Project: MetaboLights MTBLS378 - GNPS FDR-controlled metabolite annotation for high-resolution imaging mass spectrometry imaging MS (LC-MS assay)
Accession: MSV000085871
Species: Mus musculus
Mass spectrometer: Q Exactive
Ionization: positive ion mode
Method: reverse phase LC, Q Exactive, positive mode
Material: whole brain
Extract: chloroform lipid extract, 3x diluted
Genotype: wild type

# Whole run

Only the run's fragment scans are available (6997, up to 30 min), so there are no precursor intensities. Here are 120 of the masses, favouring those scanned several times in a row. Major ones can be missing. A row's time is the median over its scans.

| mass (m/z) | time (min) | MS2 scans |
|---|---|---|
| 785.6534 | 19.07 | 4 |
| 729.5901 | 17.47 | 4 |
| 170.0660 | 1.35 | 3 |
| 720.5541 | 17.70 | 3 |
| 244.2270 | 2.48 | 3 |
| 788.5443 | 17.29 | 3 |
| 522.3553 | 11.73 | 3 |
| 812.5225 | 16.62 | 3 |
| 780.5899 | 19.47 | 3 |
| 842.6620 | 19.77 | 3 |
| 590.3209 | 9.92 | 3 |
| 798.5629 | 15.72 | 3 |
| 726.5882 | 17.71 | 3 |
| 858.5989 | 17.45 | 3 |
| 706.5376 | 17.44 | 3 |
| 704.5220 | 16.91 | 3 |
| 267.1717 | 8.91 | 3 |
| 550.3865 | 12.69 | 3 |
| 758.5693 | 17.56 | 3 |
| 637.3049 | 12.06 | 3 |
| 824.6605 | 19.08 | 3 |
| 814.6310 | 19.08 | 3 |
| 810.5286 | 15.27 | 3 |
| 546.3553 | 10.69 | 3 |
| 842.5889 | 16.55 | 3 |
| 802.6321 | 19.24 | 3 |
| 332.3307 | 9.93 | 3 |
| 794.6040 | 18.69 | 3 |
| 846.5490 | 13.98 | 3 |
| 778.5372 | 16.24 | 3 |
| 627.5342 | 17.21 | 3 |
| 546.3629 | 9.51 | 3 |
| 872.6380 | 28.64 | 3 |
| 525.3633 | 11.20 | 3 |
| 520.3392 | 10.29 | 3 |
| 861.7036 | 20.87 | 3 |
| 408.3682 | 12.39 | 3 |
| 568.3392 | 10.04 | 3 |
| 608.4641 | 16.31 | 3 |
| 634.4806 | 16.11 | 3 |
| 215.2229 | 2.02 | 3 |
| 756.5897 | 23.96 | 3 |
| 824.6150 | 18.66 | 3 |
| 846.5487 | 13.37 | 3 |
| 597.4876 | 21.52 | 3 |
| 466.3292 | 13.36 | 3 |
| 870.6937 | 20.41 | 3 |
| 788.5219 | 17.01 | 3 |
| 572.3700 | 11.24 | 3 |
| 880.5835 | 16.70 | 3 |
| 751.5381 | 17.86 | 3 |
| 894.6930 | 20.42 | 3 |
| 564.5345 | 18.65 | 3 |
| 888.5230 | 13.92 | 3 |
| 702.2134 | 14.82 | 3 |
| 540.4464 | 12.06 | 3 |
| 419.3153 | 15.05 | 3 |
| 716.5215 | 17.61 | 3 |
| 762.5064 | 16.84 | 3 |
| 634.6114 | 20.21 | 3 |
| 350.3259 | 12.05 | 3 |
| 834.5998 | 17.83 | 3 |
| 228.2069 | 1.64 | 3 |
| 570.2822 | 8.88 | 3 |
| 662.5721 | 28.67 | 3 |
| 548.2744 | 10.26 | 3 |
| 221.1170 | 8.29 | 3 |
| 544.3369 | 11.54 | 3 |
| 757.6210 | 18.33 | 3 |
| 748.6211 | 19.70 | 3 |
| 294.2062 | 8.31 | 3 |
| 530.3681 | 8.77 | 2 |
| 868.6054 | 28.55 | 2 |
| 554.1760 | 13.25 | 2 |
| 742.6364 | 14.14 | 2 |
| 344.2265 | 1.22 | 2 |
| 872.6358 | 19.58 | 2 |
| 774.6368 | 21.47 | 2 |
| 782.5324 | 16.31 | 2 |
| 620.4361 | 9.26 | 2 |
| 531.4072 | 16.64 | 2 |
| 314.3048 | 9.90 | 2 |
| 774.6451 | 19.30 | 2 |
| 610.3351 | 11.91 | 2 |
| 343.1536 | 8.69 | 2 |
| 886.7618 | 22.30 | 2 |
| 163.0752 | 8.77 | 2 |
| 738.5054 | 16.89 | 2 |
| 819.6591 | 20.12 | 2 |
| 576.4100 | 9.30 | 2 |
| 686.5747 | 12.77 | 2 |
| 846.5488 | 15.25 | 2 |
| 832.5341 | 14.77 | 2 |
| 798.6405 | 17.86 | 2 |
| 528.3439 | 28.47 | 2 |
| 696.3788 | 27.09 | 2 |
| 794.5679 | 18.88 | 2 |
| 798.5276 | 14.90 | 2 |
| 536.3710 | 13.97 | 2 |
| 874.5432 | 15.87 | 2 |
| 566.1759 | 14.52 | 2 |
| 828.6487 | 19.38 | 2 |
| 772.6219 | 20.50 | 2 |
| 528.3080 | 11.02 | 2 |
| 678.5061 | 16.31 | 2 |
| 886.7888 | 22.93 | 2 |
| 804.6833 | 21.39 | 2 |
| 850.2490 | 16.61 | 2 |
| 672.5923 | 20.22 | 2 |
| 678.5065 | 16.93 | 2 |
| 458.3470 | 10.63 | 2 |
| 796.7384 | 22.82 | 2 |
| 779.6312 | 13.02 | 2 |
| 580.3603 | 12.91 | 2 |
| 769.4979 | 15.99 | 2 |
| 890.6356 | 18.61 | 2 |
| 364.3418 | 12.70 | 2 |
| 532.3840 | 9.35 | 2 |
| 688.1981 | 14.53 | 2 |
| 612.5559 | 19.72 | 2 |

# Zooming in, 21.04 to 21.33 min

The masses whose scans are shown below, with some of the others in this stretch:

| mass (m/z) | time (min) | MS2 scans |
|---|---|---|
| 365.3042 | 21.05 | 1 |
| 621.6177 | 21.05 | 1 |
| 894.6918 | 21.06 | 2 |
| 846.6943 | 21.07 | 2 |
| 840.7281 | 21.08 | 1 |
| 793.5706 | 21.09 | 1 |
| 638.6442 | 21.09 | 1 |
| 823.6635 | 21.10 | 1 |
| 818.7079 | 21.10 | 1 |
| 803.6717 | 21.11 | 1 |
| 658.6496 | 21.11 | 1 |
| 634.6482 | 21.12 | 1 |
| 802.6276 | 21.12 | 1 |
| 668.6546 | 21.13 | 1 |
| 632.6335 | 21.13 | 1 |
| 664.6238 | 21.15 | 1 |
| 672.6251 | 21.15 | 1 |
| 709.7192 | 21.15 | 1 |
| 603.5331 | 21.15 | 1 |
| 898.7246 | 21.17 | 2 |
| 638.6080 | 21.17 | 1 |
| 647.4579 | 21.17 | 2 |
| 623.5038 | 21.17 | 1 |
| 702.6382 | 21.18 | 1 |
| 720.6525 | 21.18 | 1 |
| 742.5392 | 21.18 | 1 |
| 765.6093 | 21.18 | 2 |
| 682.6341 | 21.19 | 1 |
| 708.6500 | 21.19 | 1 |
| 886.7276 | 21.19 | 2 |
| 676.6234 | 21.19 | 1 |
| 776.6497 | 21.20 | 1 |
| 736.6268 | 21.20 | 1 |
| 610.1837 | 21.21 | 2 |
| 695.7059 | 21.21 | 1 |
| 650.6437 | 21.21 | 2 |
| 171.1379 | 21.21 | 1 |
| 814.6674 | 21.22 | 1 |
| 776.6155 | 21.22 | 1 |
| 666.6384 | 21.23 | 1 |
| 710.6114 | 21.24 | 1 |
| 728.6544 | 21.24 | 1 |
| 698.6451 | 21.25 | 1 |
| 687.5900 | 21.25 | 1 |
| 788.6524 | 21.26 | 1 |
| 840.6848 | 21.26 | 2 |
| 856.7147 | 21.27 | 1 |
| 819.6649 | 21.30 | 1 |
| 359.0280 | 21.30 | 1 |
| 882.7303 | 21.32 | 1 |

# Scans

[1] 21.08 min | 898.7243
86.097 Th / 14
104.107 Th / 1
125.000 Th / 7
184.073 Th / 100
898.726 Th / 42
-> C52H101NO8P+; most likely C52H100NO8P as [M+H]+. No structure assigned.
Peaks:
86.097 C5H12N+
125.000 C2H6O4P+
898.726 C52H101NO8P+ (precursor)

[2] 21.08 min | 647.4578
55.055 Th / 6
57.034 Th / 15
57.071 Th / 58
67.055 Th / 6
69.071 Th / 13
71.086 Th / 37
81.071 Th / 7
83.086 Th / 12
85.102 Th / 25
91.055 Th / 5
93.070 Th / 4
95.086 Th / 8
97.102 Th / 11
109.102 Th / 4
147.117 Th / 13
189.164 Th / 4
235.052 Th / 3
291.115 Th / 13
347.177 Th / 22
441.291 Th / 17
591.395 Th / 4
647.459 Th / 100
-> Ion formula probably C42H64O3P+. This scan alone may not settle the call.
Peaks:
55.055 C4H7+
57.071 C4H9+
67.055 C5H7+
69.071 C5H9+
71.086 C5H11+
81.071 C6H9+
83.086 C6H11+
85.102 C6H13+
91.055 C7H7+
93.070 C7H9+
95.086 C7H11+
97.102 C7H13+
109.102 C8H13+
147.117 C11H15+
189.164 C14H21+
235.052 C12H12O3P+
291.115 C16H20O3P+
347.177 C20H28O3P+
647.459 C42H64O3P+ (precursor)

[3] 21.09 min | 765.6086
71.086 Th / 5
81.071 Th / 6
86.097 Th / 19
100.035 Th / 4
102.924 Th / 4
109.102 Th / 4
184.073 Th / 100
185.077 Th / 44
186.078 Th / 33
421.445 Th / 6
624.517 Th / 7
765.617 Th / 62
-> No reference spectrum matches. Formula: undetermined. By mass alone: 86.097 C5H12N+, 81.071 C6H9+, 71.086 C5H11+.

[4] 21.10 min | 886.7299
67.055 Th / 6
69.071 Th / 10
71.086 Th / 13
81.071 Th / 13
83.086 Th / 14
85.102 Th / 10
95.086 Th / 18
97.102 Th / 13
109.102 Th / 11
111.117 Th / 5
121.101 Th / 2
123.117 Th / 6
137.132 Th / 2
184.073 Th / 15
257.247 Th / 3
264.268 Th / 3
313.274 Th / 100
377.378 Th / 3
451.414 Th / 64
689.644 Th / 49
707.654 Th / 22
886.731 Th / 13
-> Ion formula probably C51H101NO8P+. Likely class: Glycerophospholipids. This scan alone may not settle the call.
Peaks:
67.055 C5H7+
69.071 C5H9+
71.086 C5H11+
81.071 C6H9+
83.086 C6H11+
85.102 C6H13+
95.086 C7H11+
97.102 C7H13+
109.102 C8H13+
111.117 C8H15+
123.117 C9H15+
689.644 C45H85O4+
886.731 C51H101NO8P+ (precursor)

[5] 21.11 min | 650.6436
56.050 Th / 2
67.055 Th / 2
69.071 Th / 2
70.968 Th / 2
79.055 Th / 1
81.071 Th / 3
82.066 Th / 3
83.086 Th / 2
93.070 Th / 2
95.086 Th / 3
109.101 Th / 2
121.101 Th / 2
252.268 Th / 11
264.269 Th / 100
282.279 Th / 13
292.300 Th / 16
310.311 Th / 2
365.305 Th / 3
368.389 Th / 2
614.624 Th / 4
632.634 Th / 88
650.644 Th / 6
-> Cer 18:1;O2/24:0, C42H83NO3, [M+H]+; ceramide by its class-specific fragments.
Peaks:
264.269 C18H34N+
282.279 C18H36NO+
632.634 C42H82NO2+ (loss of H2O)
650.644 C42H84NO3+ (precursor)

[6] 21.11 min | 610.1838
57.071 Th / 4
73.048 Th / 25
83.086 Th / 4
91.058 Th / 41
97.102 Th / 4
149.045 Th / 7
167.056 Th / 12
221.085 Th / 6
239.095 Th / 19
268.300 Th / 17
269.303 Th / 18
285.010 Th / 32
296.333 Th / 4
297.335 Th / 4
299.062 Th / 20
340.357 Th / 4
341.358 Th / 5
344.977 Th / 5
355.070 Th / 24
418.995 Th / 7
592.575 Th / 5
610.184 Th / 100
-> Likely siloxane background ion.

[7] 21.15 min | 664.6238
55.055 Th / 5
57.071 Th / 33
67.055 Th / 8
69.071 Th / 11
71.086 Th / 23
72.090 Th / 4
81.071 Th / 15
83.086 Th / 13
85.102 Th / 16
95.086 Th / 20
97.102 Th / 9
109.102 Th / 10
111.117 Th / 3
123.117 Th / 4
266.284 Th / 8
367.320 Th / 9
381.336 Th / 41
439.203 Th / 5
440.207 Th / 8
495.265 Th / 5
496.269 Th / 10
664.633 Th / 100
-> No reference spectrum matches. Formula: undetermined. By mass alone: 123.117 C9H15+, 111.117 C8H15+, 109.102 C8H13+, 97.102 C7H13+, 95.086 C7H11+, 85.102 C6H13+, 83.086 C6H11+, 81.071 C6H9+, 71.086 C5H11+, 69.071 C5H9+, 67.055 C5H7+.

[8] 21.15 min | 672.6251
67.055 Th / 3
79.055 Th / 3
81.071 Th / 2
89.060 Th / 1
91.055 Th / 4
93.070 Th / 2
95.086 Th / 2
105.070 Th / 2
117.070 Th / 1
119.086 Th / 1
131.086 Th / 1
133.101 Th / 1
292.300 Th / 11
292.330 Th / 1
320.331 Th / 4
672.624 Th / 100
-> Comes out with scan 5, and the two masses fit one molecule, C42H83NO3, as [M+H]+ there and [M+Na]+ here. From this scan alone: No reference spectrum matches. Formula: undetermined. By mass alone: 133.101 C10H13+, 131.086 C10H11+, 119.086 C9H11+, 117.070 C9H9+, 105.070 C8H9+, 95.086 C7H11+, 93.070 C7H9+, 91.055 C7H7+, 81.071 C6H9+, 79.055 C6H7+, 67.055 C5H7+. Often a marker: 91.055 (benzyl or tropylium); isomers are possible.

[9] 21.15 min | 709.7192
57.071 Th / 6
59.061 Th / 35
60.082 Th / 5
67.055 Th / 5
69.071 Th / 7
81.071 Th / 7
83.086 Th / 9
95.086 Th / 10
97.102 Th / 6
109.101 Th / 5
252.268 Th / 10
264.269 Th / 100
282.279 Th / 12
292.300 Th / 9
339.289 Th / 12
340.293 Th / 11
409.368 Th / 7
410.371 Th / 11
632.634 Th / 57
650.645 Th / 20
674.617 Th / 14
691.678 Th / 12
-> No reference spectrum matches. Formula: undetermined. By mass alone: 109.101 C8H13+, 97.102 C7H13+, 95.086 C7H11+, 83.086 C6H11+, 81.071 C6H9+, 69.071 C5H9+, 67.055 C5H7+, 60.082 C3H10N+, 59.061 C2H7N2+, 57.071 C4H9+.

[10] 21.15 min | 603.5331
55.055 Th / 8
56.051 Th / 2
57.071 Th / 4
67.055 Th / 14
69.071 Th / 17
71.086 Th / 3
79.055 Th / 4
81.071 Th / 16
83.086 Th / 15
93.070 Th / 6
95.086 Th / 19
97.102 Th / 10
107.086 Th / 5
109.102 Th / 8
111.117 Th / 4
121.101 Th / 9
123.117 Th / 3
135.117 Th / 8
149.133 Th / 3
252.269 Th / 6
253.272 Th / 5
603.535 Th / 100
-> C39H71O4+; most likely C39H72O5 as [M+H-H2O]+. No structure assigned. Likely class: Glycerolipids.
Peaks:
55.055 C4H7+
57.071 C4H9+
67.055 C5H7+
69.071 C5H9+
71.086 C5H11+
79.055 C6H7+
81.071 C6H9+
83.086 C6H11+
93.070 C7H9+
95.086 C7H11+
97.102 C7H13+
107.086 C8H11+
109.102 C8H13+
111.117 C8H15+
121.101 C9H13+
123.117 C9H15+
135.117 C10H15+
149.133 C11H17+
603.535 C39H71O4+ (precursor)

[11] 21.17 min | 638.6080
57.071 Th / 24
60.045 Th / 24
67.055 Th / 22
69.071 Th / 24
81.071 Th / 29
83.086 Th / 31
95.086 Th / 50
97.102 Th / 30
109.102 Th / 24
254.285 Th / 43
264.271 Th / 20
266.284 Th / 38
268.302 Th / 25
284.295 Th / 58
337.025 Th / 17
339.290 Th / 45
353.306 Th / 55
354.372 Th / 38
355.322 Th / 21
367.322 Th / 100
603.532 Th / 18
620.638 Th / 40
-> Ion formula probably C40H80NO4+.
Peaks:
57.071 C4H9+
67.055 C5H7+
69.071 C5H9+
81.071 C6H9+
83.086 C6H11+
95.086 C7H11+
97.102 C7H13+
109.102 C8H13+
254.285 C17H36N+
268.302 C18H38N+
284.295 C18H38NO+
339.290 C21H39O3+
353.306 C22H41O3+
355.322 C22H43O3+
367.322 C23H43O3+

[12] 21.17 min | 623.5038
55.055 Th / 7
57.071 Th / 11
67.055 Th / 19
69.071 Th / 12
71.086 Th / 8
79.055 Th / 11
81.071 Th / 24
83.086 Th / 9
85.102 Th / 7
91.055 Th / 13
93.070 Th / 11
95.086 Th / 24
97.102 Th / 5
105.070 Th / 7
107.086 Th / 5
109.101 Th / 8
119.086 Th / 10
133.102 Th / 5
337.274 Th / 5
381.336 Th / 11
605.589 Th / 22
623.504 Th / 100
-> Ion formula probably C41H67O4+.
Peaks:
55.055 C4H7+
57.071 C4H9+
67.055 C5H7+
69.071 C5H9+
71.086 C5H11+
79.055 C6H7+
81.071 C6H9+
83.086 C6H11+
85.102 C6H13+
91.055 C7H7+
93.070 C7H9+
95.086 C7H11+
97.102 C7H13+
105.070 C8H9+
107.086 C8H11+
109.101 C8H13+
119.086 C9H11+
133.102 C10H13+
337.274 C21H37O3+
623.504 C41H67O4+ (precursor)

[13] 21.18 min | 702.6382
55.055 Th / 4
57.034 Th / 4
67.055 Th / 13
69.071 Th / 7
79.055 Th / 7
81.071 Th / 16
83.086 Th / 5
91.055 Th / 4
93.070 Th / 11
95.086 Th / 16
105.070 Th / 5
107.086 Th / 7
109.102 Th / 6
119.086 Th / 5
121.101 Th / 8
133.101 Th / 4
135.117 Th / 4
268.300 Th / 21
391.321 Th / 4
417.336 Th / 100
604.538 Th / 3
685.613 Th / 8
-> Ion formula probably C45H84NO4+.
Peaks:
67.055 C5H7+
69.071 C5H9+
79.055 C6H7+
81.071 C6H9+
83.086 C6H11+
91.055 C7H7+
93.070 C7H9+
95.086 C7H11+
105.070 C8H9+
107.086 C8H11+
109.102 C8H13+
119.086 C9H11+
121.101 C9H13+
135.117 C10H15+
268.300 C18H38N+
391.321 C25H43O3+
417.336 C27H45O3+
685.613 C45H81O4+ (loss of NH3)

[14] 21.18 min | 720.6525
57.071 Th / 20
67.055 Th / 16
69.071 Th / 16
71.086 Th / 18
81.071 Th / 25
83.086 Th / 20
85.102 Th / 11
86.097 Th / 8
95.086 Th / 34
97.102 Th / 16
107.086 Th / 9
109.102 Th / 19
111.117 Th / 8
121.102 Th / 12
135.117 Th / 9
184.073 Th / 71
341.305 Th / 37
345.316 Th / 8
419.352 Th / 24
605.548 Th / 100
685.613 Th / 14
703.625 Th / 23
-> Level 3: DG 18:0_24:3 | C45H82O5 | [M+NH4]+.
Peaks:
57.071 C4H9+
67.055 C5H7+
69.071 C5H9+
71.086 C5H11+
81.071 C6H9+
83.086 C6H11+
85.102 C6H13+
95.086 C7H11+
97.102 C7H13+
107.086 C8H11+
109.102 C8H13+
111.117 C8H15+
121.102 C9H13+
135.117 C10H15+
341.305 C21H41O3+
345.316 C24H41O+
685.613 C45H81O4+ (loss of H2O + NH3)
703.625 C45H83O5+ (loss of NH3)

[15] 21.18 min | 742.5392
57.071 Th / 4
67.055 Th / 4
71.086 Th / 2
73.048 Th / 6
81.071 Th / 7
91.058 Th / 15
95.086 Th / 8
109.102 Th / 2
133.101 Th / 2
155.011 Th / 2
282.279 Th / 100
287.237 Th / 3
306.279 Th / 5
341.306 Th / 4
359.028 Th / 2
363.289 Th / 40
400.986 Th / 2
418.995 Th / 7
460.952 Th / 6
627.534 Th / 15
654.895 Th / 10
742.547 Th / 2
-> Ion formula probably C41H77NO8P+.
Peaks:
67.055 C5H7+
81.071 C6H9+
95.086 C7H11+
282.279 C18H36NO+
306.279 C20H36NO+
742.547 C41H77NO8P+ (precursor)

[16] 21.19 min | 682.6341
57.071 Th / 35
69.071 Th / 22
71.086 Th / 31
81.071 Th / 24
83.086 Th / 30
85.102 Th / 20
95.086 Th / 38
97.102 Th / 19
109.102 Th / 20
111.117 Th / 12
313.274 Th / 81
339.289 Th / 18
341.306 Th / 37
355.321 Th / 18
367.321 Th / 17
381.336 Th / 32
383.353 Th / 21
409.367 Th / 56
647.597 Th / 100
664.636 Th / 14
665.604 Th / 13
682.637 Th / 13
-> [M+NH4]+ of DG 39:1, C42H80O5 (rule-based lipid annotation).
Peaks:
57.071 C4H9+
69.071 C5H9+
71.086 C5H11+
81.071 C6H9+
83.086 C6H11+
85.102 C6H13+
95.086 C7H11+
97.102 C7H13+
109.102 C8H13+
111.117 C8H15+
313.274 C19H37O3+
341.306 C21H41O3+
355.321 C22H43O3+
367.321 C23H43O3+
381.336 C24H45O3+
383.353 C24H47O3+
647.597 C42H79O4+ (loss of H2O + NH3)
682.637 C42H84NO5+ (precursor)

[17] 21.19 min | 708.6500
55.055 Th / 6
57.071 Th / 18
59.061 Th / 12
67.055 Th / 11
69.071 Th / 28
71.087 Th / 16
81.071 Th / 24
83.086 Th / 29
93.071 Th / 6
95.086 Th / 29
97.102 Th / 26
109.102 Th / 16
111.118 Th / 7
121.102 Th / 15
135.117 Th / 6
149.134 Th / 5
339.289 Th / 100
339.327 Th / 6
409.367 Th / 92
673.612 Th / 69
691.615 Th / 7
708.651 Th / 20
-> diacylglycerol; DG 18:1_23:1; C44H82O5; [M+NH4]+.
Peaks:
55.055 C4H7+
57.071 C4H9+
67.055 C5H7+
69.071 C5H9+
71.087 C5H11+
81.071 C6H9+
83.086 C6H11+
93.071 C7H9+
95.086 C7H11+
97.102 C7H13+
109.102 C8H13+
111.118 C8H15+
121.102 C9H13+
135.117 C10H15+
149.134 C11H17+
339.289 C21H39O3+
339.327 C22H43O2+
708.651 C44H86NO5+ (precursor)

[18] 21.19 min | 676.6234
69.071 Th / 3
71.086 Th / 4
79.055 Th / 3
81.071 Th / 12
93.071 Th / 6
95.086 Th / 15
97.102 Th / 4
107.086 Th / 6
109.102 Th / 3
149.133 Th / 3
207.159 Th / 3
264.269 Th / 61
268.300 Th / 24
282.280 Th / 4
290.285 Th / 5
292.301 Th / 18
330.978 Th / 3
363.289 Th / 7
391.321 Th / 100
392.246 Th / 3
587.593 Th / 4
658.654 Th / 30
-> Tentatively the lipid Cer 43:3;O3 (C43H81NO4, [M+H]+).
Peaks:
81.071 C6H9+
93.071 C7H9+
95.086 C7H11+
107.086 C8H11+
264.269 C18H34N+
290.285 C20H36N+
292.301 C20H38N+
391.321 C25H43O3+

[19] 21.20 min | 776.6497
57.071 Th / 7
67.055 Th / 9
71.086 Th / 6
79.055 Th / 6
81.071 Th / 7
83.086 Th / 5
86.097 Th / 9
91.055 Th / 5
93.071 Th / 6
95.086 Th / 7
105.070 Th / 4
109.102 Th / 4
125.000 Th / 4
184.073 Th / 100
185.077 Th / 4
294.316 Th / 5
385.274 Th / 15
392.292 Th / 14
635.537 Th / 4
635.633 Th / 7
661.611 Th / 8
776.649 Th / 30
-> The ion is best explained as C44H91NO7P+.
Peaks:
57.071 C4H9+
67.055 C5H7+
71.086 C5H11+
79.055 C6H7+
81.071 C6H9+
83.086 C6H11+
86.097 C5H12N+
91.055 C7H7+
93.071 C7H9+
95.086 C7H11+
125.000 C2H6O4P+
294.316 C20H40N+
392.292 C24H40O4+•
635.537 C36H76O6P+
776.649 C44H91NO7P+ (precursor)

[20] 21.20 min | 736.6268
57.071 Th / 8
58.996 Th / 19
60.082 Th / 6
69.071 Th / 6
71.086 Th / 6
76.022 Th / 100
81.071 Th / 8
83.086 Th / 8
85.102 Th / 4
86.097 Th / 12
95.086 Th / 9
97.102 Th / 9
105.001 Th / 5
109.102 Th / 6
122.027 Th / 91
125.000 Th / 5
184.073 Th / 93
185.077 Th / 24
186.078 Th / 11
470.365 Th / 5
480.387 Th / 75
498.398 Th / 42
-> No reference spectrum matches. Formula: undetermined. By mass alone: 109.102 C8H13+, 97.102 C7H13+, 95.086 C7H11+, 86.097 C5H12N+, 83.086 C6H11+, 81.071 C6H9+, 71.086 C5H11+, 69.071 C5H9+, 60.082 C3H10N+.

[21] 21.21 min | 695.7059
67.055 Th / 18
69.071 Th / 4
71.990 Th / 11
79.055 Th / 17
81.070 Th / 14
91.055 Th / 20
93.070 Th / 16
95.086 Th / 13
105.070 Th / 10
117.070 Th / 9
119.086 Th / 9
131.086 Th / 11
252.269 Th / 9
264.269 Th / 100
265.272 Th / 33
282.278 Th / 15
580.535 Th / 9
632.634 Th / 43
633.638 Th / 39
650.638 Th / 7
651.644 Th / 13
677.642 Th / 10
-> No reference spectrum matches. Formula: undetermined. By mass alone: 131.086 C10H11+, 119.086 C9H11+, 117.070 C9H9+, 105.070 C8H9+, 95.086 C7H11+, 93.070 C7H9+, 91.055 C7H7+, 81.070 C6H9+, 79.055 C6H7+, 67.055 C5H7+. Often a marker: 91.055 (benzyl or tropylium); isomers are possible.

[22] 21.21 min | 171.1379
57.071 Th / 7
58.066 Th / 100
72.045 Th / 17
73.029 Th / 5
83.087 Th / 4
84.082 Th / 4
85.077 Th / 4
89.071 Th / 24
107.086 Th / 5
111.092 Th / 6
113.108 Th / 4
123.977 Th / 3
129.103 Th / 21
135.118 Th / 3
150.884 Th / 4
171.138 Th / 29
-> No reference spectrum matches. Formula: undetermined. By mass alone: 129.103 C6H13N2O+, 111.092 C6H11N2+, 57.071 C4H9+.

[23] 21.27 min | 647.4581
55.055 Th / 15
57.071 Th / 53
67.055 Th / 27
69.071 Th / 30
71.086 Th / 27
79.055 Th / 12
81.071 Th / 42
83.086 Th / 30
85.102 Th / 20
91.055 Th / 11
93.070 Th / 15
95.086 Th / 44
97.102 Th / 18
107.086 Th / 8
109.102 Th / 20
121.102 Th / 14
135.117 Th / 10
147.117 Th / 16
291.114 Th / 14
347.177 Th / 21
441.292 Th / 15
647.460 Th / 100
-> C42H64O3P+; most likely C42H63O3P as [M+H]+. No structure assigned. This scan alone may not settle the call.
Peaks:
55.055 C4H7+
57.071 C4H9+
67.055 C5H7+
69.071 C5H9+
71.086 C5H11+
79.055 C6H7+
81.071 C6H9+
83.086 C6H11+
85.102 C6H13+
91.055 C7H7+
93.070 C7H9+
95.086 C7H11+
97.102 C7H13+
107.086 C8H11+
109.102 C8H13+
121.102 C9H13+
135.117 C10H15+
147.117 C11H15+
647.460 C42H64O3P+ (precursor)

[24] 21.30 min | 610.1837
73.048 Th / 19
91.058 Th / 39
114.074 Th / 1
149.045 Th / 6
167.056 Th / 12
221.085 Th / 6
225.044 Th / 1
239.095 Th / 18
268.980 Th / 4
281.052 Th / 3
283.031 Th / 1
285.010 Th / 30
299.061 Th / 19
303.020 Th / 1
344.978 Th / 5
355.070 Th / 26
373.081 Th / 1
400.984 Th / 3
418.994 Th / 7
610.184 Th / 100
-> Likely siloxane background ion.

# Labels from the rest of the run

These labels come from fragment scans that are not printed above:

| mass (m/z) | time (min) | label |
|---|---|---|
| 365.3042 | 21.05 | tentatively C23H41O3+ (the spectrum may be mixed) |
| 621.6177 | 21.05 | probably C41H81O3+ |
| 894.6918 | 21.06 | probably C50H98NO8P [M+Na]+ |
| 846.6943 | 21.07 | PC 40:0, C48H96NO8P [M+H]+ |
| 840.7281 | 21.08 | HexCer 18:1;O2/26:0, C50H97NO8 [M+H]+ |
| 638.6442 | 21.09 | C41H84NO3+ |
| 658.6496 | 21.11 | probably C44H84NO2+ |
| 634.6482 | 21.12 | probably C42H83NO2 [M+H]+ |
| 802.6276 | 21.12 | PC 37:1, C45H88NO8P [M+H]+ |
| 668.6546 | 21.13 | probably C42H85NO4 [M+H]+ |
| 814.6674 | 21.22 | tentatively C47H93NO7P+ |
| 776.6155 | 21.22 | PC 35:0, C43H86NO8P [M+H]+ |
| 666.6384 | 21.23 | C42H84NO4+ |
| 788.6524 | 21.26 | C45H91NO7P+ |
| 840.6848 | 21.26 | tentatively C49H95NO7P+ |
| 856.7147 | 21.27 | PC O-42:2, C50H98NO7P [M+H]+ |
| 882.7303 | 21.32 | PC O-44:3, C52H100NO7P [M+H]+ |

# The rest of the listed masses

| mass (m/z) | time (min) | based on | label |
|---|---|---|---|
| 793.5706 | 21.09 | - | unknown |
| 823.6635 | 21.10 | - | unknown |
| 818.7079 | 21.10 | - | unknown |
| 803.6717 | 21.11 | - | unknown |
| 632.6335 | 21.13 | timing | probably [M+H-H2O]+ of the molecule that gives 650.6437 (Cer 18:1;O2/24:0) |
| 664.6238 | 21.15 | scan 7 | unknown |
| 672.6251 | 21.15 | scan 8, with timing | probably [M+Na]+ of the molecule that gives 650.6437 (Cer 18:1;O2/24:0) |
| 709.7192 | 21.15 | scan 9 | unknown |
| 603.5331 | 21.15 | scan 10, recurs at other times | probably C39H72O5 [M+H-H2O]+ (perhaps background, or a peak's tail) |
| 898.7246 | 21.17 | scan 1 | probably C52H100NO8P [M+H]+ |
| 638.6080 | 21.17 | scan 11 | tentatively C40H80NO4+ |
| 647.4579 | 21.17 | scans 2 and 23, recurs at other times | probably C42H63O3P [M+H]+ (perhaps background, or a peak's tail) |
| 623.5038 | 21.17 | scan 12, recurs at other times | tentatively C41H67O4+ (perhaps background, or a peak's tail) |
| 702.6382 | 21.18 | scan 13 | tentatively C45H84NO4+ |
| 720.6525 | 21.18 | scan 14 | DG 18:0_24:3, C45H82O5 [M+NH4]+ |
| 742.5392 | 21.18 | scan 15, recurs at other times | tentatively C41H77NO8P+ (perhaps background, or a peak's tail) |
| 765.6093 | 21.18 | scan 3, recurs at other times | unknown (perhaps background, or a peak's tail) |
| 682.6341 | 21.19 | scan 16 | DG 39:1, C42H80O5 [M+NH4]+ |
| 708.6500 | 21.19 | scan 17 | DG 18:1_23:1, C44H82O5 [M+NH4]+ |
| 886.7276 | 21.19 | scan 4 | tentatively C51H101NO8P+ |
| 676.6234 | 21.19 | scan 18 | tentatively Cer 43:3;O3, C43H81NO4 [M+H]+ |
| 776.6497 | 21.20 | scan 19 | C44H91NO7P+ |
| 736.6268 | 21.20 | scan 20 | unknown |
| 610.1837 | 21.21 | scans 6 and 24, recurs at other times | probably a siloxane background ion (perhaps background, or a peak's tail) |
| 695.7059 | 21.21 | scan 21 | unknown |
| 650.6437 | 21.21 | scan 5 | Cer 18:1;O2/24:0, C42H83NO3 [M+H]+ |
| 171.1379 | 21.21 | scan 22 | unknown |
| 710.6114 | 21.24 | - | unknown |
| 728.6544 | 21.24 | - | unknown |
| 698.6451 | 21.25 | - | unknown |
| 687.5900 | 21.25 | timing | probably [M+Na]+ of the molecule that gives 682.6341 (DG 39:1) |
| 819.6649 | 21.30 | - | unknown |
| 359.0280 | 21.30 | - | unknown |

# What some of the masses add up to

- At 21.19 min, 2 masses probably come from one molecule, DG 39:1 (C42H80O5): 682.6341 [M+NH4]+ and 687.5900 [M+Na]+.
- At 21.21 min, 3 masses probably come from one molecule, Cer 18:1;O2/24:0 (C42H83NO3): 650.6437 [M+H]+, 672.6251 [M+Na]+ and 632.6335 [M+H-H2O]+.